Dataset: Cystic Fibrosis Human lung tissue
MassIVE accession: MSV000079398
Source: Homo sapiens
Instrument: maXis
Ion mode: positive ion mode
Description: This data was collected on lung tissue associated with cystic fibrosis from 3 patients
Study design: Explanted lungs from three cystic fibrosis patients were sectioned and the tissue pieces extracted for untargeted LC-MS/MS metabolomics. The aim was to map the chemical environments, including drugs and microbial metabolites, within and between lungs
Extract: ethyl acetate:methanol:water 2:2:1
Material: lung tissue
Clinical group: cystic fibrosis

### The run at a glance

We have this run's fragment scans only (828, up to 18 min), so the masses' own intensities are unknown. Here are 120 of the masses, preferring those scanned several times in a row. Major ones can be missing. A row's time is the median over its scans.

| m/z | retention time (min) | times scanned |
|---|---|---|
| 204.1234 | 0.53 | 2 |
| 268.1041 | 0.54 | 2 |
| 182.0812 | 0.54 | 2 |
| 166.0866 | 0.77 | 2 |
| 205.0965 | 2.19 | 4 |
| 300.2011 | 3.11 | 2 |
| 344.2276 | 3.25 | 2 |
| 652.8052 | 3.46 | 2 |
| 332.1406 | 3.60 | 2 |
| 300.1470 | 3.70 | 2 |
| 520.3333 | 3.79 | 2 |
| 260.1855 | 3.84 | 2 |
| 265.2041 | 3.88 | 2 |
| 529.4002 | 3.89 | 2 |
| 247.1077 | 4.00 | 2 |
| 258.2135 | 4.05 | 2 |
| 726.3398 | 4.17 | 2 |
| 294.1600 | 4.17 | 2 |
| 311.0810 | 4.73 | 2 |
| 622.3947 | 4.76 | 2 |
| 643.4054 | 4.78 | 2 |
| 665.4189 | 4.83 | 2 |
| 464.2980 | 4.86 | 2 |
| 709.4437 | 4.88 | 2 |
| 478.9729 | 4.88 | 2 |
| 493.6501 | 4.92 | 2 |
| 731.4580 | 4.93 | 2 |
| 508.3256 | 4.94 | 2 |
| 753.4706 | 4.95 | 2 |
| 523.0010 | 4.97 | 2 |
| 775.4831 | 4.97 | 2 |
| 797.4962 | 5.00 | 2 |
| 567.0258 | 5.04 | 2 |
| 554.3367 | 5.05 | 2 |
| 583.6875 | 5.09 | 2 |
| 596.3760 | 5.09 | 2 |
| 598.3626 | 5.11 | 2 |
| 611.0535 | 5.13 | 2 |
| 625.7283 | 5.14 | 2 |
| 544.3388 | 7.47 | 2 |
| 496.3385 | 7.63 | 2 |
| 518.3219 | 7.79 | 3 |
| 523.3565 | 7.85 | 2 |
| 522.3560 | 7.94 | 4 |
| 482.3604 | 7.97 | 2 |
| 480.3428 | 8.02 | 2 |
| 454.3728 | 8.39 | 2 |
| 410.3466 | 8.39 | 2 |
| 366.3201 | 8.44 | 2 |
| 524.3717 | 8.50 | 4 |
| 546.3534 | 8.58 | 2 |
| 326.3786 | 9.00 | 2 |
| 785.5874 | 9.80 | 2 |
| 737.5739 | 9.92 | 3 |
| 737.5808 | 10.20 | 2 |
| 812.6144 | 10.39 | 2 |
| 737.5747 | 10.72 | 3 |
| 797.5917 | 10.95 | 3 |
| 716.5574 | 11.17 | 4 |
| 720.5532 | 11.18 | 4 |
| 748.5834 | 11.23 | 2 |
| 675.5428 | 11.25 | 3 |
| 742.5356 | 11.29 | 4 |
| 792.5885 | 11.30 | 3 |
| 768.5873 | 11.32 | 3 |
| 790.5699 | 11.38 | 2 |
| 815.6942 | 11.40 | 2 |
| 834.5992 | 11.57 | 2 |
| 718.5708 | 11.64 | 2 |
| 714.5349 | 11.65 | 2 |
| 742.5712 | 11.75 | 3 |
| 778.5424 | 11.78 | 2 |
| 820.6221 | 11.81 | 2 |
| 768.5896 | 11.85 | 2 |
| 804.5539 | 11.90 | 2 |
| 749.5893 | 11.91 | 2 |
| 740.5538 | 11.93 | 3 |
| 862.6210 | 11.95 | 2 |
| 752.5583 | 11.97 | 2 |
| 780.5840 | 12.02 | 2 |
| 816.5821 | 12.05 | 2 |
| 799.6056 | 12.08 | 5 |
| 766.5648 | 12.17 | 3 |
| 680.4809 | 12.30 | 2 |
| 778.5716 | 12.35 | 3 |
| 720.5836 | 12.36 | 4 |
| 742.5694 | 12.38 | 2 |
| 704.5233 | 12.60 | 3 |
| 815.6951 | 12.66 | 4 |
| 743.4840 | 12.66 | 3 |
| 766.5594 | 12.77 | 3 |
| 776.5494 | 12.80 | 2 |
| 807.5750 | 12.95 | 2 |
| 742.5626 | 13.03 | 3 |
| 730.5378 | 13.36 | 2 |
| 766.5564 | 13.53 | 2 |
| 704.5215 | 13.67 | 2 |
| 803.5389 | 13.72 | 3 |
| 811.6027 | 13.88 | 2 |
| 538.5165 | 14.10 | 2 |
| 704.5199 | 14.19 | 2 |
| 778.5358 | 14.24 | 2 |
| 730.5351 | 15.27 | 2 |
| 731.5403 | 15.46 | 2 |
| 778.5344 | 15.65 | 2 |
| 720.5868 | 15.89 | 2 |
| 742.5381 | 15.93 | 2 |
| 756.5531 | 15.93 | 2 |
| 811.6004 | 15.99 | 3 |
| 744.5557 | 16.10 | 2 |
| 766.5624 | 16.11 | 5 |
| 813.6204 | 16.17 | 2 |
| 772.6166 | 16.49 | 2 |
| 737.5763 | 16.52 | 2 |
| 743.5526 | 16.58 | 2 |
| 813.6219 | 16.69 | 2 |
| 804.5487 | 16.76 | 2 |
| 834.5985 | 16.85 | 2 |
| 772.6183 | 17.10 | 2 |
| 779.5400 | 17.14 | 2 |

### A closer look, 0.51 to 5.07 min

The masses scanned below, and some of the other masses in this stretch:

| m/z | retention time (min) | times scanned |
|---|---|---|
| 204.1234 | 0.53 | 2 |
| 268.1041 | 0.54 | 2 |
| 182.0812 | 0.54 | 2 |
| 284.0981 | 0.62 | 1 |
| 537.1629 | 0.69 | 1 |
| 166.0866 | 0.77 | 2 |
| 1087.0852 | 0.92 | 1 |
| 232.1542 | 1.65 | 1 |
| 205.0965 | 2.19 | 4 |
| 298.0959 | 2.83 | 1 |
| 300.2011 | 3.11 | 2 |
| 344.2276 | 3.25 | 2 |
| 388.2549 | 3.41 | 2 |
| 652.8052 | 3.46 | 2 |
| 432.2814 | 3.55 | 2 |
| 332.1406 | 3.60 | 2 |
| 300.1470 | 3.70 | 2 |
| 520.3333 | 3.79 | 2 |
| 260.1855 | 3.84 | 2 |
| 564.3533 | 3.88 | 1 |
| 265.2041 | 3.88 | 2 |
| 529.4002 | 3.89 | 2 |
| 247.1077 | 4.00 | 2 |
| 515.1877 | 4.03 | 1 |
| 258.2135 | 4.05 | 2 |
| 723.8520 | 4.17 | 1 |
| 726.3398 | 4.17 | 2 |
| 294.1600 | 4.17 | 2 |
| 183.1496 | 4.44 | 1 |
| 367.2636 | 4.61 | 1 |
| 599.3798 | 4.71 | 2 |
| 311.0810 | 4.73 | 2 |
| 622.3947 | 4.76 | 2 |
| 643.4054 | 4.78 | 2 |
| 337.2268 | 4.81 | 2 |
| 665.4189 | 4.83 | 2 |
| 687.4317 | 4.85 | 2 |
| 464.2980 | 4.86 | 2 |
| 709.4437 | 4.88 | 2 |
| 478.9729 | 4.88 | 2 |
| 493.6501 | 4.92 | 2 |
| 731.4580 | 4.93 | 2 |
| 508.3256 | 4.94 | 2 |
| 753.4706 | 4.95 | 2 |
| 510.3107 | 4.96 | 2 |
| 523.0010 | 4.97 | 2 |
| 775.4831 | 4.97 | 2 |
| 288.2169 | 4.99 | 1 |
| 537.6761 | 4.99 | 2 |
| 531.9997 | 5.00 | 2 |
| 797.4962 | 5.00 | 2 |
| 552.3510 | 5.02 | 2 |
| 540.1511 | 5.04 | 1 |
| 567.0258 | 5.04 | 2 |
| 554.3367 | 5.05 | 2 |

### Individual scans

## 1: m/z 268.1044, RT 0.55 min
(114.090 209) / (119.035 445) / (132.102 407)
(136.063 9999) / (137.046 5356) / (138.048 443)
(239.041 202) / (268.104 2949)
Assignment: [M+H]+ of C10H13N5O4, probably Adenosine, Nc1ncnc2c1ncn2C1OC(CO)C(O)C1O. (p = 0.82). Likely class: Purine nucleosides.
Candidates for C10H13N5O4 [M+H]+, with the chance of each: Adenosine, Nc1ncnc2c1ncn2C1OC(CO)C(O)C1O: 0.82; none of these: 0.18
Peak formulas, by exact mass: 119.035 C5H3N4+; 136.063 C5H6N5+ protonated adenine; 137.046 C5H5N4O+; 268.104 precursor

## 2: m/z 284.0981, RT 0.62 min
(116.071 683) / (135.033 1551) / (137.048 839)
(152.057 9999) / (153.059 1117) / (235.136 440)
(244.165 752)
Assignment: Likely formula C10H13N5O5 ([M+H]+, ion C10H14N5O5+). (p = 0.95). Likely class: Purine nucleosides.
Candidates for C10H13N5O5 [M+H]+, with the chance of each: Guanosine, Nc1nc2c(ncn2C2OC(CO)C(O)C2O)c(=O)[nH]1: 0.41; none of these: 0.59
Peak formulas, by exact mass: 116.071 C5H10NO2+; 152.057 C5H6N5O+

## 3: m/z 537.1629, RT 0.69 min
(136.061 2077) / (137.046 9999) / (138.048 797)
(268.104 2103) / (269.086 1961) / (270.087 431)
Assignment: Ion formula C20H25N8O10+; adduct and structure open. (p = 0.91) Likely class: Purine nucleosides.

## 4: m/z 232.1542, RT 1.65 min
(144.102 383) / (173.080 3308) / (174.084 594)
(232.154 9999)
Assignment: Ion formula C11H22NO4+; adduct and structure open. (p = 0.98).
Peak formulas, by exact mass: 144.102 C7H14NO2+ (C4H8O2 lost); 173.080 C8H13O4+ (C3H9N lost); 232.154 precursor

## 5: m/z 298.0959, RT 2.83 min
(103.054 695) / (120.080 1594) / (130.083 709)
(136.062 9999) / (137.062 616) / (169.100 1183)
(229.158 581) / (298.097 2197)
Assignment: [M+H]+ of C11H15N5O3S; probably 5'-methylthioadenosine, CSCC1OC(n2cnc3c(N)ncnc32)C(O)C1O or a near isomer. (p = 0.73). Likely class: 5'-deoxyribonucleosides.
Candidates for C11H15N5O3S [M+H]+, with the chance of each: 5'-methylthioadenosine, CSCC1OC(n2cnc3c(N)ncnc32)C(O)C1O: 0.37; none of these: 0.63
Peak formulas, by exact mass: 103.054 C8H7+; 120.080 C8H10N+; 136.062 C5H6N5+; 298.097 precursor

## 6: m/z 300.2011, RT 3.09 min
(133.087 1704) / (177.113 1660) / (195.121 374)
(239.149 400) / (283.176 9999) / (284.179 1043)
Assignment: Tentatively Hexaethylene glycol, OCCOCCOCCOCCOCCOCCO (C12H26O7, [M+NH4]+). (p = 0.64). Likely class: Organooxygen compounds.
Candidates for C12H26O7 [M+NH4]+, with the chance of each: Hexaethylene glycol, OCCOCCOCCOCCOCCOCCO: 0.64; none of these: 0.36
Peak formulas, by exact mass: 133.087 C6H13O3+; 239.149 C10H23O6+ (C2H7NO lost); 283.176 C12H27O7+ (NH3 lost)

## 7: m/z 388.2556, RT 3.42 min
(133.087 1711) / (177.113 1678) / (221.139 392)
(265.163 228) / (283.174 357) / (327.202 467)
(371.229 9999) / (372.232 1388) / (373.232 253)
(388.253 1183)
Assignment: [M+NH4]+ of C16H34O9, probably Octaethylene glycol, OCCOCCOCCOCCOCCOCCOCCOCCO. (p = 0.89). Likely class: Organooxygen compounds.
Candidates for C16H34O9 [M+NH4]+, with the chance of each: Octaethylene glycol, OCCOCCOCCOCCOCCOCCOCCOCCO: 0.89; none of these: 0.11
Peak formulas, by exact mass: 133.087 C6H13O3+ (*CCOCCOCCO); 177.113 C8H17O4+ (*CCOCCOCCOCCO); 327.202 C14H31O8+ (*OCCOCCOCCOCCOCCOCCOCCO); 371.229 C16H35O9+ (NH3 lost); 388.253 precursor

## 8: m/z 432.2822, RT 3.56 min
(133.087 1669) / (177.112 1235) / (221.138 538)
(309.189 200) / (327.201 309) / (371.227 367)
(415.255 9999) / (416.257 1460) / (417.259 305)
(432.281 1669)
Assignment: [M+NH4]+ of C18H38O10, probably Nonaethylene glycol, OCCOCCOCCOCCOCCOCCOCCOCCOCCO. (p = 0.86). Likely class: Organooxygen compounds.
Candidates for C18H38O10 [M+NH4]+, with the chance of each: Nonaethylene glycol, OCCOCCOCCOCCOCCOCCOCCOCCOCCO: 0.86; none of these: 0.14
Peak formulas, by exact mass: 133.087 C6H13O3+ (*CCOCCOCCO); 177.112 C8H17O4+ (*CCOCCOCCOCCO); 221.138 C10H21O5+ (*CCOCCOCCOCCOCCO); 415.255 C18H39O10+ (NH3 lost); 432.281 precursor

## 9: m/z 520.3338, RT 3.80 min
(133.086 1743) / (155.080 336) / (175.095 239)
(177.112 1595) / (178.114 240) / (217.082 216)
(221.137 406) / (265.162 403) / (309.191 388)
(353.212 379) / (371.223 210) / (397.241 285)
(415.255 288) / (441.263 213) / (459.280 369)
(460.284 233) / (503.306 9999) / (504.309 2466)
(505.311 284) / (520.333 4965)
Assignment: [M+NH4]+ of C22H46O12, probably undecaethylene glycol, OCCOCCOCCOCCOCCOCCOCCOCCOCCOCCOCCO. (p = 0.84). Likely class: Organooxygen compounds.
Candidates for C22H46O12 [M+NH4]+, with the chance of each: undecaethylene glycol, OCCOCCOCCOCCOCCOCCOCCOCCOCCOCCOCCO: 0.84; none of these: 0.16
Peak formulas, by exact mass: 133.086 C6H13O3+ (*CCOCCOCCO); 177.112 C8H17O4+ (*CCOCCOCCOCCO); 221.137 C10H21O5+ (*CCOCCOCCOCCOCCO); 503.306 C22H47O12+ (NH3 lost); 520.333 precursor

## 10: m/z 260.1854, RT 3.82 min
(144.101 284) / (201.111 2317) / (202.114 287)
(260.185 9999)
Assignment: Best ion formula, uncertain: C13H26NO4+. (p = 0.90).
Peak formulas, by exact mass: 144.101 C7H14NO2+; 201.111 C10H17O4+ (C3H9N lost); 260.185 precursor

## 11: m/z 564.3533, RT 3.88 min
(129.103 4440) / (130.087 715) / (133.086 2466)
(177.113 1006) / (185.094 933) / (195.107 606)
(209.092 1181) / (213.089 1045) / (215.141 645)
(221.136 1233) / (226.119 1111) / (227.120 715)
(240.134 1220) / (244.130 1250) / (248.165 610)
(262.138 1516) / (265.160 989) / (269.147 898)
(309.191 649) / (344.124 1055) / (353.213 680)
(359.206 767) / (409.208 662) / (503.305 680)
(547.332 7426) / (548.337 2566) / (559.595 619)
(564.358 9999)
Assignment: By mass alone: 130.087 C6H12NO2+. No formula scored well. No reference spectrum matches.

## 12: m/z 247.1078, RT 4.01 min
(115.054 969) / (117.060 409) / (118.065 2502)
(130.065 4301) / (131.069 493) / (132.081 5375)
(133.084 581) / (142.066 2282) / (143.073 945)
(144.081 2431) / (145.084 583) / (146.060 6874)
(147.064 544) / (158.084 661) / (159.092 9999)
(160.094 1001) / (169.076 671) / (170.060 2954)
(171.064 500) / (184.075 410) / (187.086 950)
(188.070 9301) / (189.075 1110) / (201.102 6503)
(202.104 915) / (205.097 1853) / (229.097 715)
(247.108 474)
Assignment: Level 2: N-Acetyltryptophan | C13H14N2O3 | [M+H]+ | CC(=O)NC(Cc1c[nH]c2ccccc12)C(=O)O. Belongs to Carboxylic acids and derivatives.
Peak formulas, by exact mass: 115.054 C9H7+; 118.065 C8H8N+ (*c1c[nH]c2ccccc12); 130.065 C9H8N+ indolylmethyl (quinolinium); 132.081 C9H10N+ (*Cc1c[nH]c2ccccc12); 142.066 C10H8N+; 144.081 C10H10N+; 146.060 C9H8NO+; 159.092 C10H11N2+ tryptophan immonium; 169.076 C11H9N2+ (C2H6O3 lost); 170.060 C11H8NO+ (C2H7NO2 lost); 187.086 C11H11N2O+ (C2H4O2 lost); 188.070 C11H10NO2+ (*C(Cc1c[nH]c2ccccc12)C(=O)O); 201.102 C12H13N2O+ (CH2O2 lost); 205.097 C11H13N2O2+ (C2H2O lost); 229.097 C13H13N2O2+ (H2O lost); 247.108 precursor

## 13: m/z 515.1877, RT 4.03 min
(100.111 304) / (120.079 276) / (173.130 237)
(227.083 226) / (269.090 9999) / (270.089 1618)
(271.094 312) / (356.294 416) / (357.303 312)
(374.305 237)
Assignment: Elutes with scan 12, and the two masses fit one molecule, C13H14N2O3, as [M+H]+ there and [2M+Na]+ here. So this ion is probably C26H28N4NaO6+.

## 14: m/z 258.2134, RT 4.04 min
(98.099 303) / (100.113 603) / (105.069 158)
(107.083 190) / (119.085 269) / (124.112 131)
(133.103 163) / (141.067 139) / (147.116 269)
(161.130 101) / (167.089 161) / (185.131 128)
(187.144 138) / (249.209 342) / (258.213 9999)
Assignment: No formula scored well. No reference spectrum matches.

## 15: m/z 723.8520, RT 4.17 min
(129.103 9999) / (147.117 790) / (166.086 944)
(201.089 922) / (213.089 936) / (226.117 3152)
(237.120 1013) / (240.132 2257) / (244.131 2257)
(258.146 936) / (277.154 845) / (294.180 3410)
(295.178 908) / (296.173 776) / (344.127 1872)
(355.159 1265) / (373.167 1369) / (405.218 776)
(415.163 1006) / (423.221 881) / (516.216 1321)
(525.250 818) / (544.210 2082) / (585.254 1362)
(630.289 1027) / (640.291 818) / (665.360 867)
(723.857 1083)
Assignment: By mass alone: 147.117 C11H15+, 129.103 C6H13N2O+. No formula scored well. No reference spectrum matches.

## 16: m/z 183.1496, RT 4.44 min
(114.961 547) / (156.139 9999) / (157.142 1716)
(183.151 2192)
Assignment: Likely formula C10H18N2O ([M+H]+, ion C10H19N2O+). (p = 0.87).
Peak formulas, by exact mass: 156.139 C9H18NO+ (HCN lost); 183.151 precursor

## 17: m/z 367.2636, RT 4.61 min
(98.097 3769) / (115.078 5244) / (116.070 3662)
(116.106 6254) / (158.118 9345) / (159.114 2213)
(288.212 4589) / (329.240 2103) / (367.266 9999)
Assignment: By mass alone: 116.070 C5H10NO2+, 98.097 C6H12N+. No formula scored well. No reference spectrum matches.

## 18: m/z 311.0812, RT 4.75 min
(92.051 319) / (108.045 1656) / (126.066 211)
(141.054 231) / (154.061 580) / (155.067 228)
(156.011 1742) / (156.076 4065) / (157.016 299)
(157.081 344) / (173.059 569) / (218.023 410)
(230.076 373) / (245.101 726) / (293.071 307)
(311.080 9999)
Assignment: [M+H]+ of C12H14N4O4S, probably Sulfadimethoxine, COc1cc(NS(=O)(=O)c2ccc(N)cc2)nc(OC)n1. (p = 0.78). Likely class: Benzene and substituted derivatives.
Candidates for C12H14N4O4S [M+H]+, with the chance of each: Sulfadimethoxine, COc1cc(NS(=O)(=O)c2ccc(N)cc2)nc(OC)n1: 0.78; sulphamoprine, COc1cc(OC)nc(NS(=O)(=O)c2ccc(N)cc2)n1: 0.09; Sulfadoxine, COc1ncnc(NS(=O)(=O)c2ccc(N)cc2)c1OC: 0.05; none of these: 0.08
Peak formulas, by exact mass: 108.045 C6H6NO+; 126.066 C5H8N3O+; 141.054 C7H9O3+; 154.061 C6H8N3O2+ (*Nc1cc(OC)nc(OC)n1); 156.011 C6H6NO2S+ (*S(=O)(=O)c1ccc(N)cc1); 156.076 C6H10N3O2+ (*Nc1cc(OC)nc(OC)n1); 218.023 C6H8N3O4S+ (*S(=O)(=O)Nc1cc(OC)nc(OC)n1); 293.071 C12H13N4O3S+ (H2O lost); 311.080 precursor

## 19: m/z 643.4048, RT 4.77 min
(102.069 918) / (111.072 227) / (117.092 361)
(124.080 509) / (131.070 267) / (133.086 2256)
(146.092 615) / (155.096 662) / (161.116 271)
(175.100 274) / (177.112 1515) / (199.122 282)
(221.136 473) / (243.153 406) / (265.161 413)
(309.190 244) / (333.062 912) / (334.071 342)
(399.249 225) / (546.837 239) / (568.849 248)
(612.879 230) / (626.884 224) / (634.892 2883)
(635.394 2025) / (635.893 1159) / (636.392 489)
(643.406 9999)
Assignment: By mass alone: 146.092 C5H12N3O2+, 117.092 C6H13O2+. No formula scored well. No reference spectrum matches.

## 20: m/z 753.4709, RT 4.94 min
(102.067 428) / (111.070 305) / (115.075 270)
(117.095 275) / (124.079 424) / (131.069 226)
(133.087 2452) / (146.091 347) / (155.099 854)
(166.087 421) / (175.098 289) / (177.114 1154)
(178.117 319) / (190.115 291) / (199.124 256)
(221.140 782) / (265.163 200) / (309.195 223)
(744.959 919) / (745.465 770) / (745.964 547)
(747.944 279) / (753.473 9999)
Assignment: By mass alone: 146.091 C5H12N3O2+, 133.087 C6H13O3+. Commonly read as 133.087 (polyethylene glycol unit), though other structures fit. No formula scored well. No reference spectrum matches.

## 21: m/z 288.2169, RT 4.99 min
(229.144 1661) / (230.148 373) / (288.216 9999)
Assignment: Ion formula C15H30NO4+; adduct and structure open. (p = 0.98). Likely class: Fatty Acyls. This scan alone may not settle the call.
Peak formulas, by exact mass: 229.144 C12H21O4+ (C3H9N lost); 288.216 precursor

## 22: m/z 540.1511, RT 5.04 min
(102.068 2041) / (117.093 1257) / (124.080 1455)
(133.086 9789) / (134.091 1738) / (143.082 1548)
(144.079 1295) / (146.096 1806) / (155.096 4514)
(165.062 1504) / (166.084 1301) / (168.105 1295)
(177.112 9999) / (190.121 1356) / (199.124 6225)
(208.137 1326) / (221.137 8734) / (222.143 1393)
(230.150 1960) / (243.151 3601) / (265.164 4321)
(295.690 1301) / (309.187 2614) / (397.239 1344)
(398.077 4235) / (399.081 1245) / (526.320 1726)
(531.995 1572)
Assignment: [M+Na]+ of C23H27N5O7S; probably piperacillin, CCN1CCN(C(=O)NC(C(=O)NC2C(=O)N3C2SC(C)(C)C3C(=O)O)c2ccccc2)C(=O)C1=O or a near isomer. (p = 0.78).
Candidates for C23H27N5O7S [M+Na]+, with the chance of each: piperacillin, CCN1CCN(C(=O)NC(C(=O)NC2C(=O)N3C2SC(C)(C)C3C(=O)O)c2ccccc2)C(=O)C1=O: 0.49; CCN1CCN(C(=O)NCC(=O)N(c2ccccc2)C2C(=O)N3C2SC(C)(C)C3C(=O)O)C(=O)C1=O: 0.05; CCN1CCN(C(=O)NC(C(=O)NC2=CNC(C(=O)O)C(C)(C)SC2=O)c2ccccc2)C(=O)C1=O: 0.04; CCN1CCN(C(=O)NC(C(=O)NC2(C(=O)O)N3C(=O)CC3SC2(C)C)c2ccccc2)C(=O)C1=O: 0.04; CCN1CCN(C(=O)NN(C(=O)Cc2ccccc2)C2C(=O)N3C2SC(C)(C)C3C(=O)O)C(=O)C1=O: 0.04; none of these: 0.34
Peak formulas, by exact mass: 133.086 C6H13O3+; 144.079 C8H11NNa+; 146.096 C10H12N+; 166.084 C7H13NNaO2+; 190.121 C10H17NNaO+

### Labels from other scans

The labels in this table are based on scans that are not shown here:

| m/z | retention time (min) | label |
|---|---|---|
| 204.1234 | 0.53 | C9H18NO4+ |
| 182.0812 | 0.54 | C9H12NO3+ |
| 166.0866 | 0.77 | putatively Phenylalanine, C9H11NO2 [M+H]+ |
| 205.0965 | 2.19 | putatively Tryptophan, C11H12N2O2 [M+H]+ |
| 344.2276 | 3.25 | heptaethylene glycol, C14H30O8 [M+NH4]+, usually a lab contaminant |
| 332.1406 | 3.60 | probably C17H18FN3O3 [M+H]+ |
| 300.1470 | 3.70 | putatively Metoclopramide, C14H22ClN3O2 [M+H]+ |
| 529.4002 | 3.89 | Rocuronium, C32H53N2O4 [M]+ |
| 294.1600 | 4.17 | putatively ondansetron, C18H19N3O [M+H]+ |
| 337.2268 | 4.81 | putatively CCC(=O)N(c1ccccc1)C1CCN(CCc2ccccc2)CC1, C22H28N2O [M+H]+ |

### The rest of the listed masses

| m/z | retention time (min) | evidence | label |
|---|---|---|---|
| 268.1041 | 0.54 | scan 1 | likely Adenosine, C10H13N5O4 [M+H]+ |
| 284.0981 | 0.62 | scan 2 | probably C10H13N5O5 [M+H]+ |
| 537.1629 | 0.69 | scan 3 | C20H25N8O10+ |
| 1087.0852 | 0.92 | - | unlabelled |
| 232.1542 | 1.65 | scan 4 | C11H22NO4+ |
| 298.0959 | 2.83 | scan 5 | likely 5'-methylthioadenosine or an isomer, C11H15N5O3S [M+H]+ |
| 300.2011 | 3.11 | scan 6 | tentatively Hexaethylene glycol, C12H26O7 [M+NH4]+, usually a lab contaminant |
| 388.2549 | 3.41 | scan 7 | likely Octaethylene glycol, C16H34O9 [M+NH4]+, usually a lab contaminant |
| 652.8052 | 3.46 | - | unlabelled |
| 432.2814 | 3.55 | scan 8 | likely Nonaethylene glycol, C18H38O10 [M+NH4]+, usually a lab contaminant |
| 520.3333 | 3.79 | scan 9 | likely undecaethylene glycol, C22H46O12 [M+NH4]+, usually a lab contaminant |
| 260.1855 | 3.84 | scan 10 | tentatively C13H26NO4+ |
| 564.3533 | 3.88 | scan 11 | unlabelled |
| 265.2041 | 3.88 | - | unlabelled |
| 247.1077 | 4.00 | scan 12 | putatively N-Acetyltryptophan, C13H14N2O3 [M+H]+ |
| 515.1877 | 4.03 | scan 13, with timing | probably [2M+Na]+ of the molecule that gives 247.1077 (putatively N-Acetyltryptophan) |
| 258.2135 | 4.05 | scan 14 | unlabelled |
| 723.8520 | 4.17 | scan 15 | unlabelled |
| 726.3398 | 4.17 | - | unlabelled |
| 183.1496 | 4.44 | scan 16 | probably C10H18N2O [M+H]+ |
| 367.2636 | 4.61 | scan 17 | unlabelled |
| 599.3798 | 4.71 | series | probably a PEG-type polymer or detergent, in a series with steps of C2H4O |
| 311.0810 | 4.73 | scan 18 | likely Sulfadimethoxine, C12H14N4O4S [M+H]+, often an added standard |
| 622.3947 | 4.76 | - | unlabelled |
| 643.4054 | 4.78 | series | probably a PEG-type polymer or detergent, in a series with steps of C2H4O |
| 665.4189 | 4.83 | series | probably a PEG-type polymer or detergent, in a series with steps of C2H4O |
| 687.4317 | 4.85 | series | probably a PEG-type polymer or detergent, in a series with steps of C2H4O |
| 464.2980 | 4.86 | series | probably a PEG-type polymer or detergent, in a series with steps of C2H4O |
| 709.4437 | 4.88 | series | probably a PEG-type polymer or detergent, in a series with steps of C2H4O |
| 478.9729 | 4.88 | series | probably a PEG-type polymer or detergent, in a series with steps of C2H4O |
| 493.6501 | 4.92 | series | probably a PEG-type polymer or detergent, in a series with steps of C2H4O |
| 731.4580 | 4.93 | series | probably a PEG-type polymer or detergent, in a series with steps of C2H4O |
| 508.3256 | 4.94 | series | probably a PEG-type polymer or detergent, in a series with steps of C2H4O |
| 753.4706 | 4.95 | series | probably a PEG-type polymer or detergent, in a series with steps of C2H4O |
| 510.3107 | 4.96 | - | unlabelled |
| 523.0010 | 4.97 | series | probably a PEG-type polymer or detergent, in a series with steps of C2H4O |
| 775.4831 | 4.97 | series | probably a PEG-type polymer or detergent, in a series with steps of C2H4O |
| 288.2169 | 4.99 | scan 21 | probably C15H30NO4+ |
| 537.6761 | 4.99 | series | probably a PEG-type polymer or detergent, in a series with steps of C2H4O |
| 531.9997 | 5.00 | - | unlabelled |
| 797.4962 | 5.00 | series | probably a PEG-type polymer or detergent, in a series with steps of C2H4O |
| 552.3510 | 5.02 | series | probably a PEG-type polymer or detergent, in a series with steps of C2H4O |
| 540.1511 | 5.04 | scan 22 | likely piperacillin or an isomer, C23H27N5O7S [M+Na]+ |
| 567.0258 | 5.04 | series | probably a PEG-type polymer or detergent, in a series with steps of C2H4O |
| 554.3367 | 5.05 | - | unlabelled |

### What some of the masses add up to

- At 4.00 min, 2 masses probably come from one molecule, putatively N-Acetyltryptophan (C13H14N2O3): 247.1077 [M+H]+ and 515.1877 [2M+Na]+.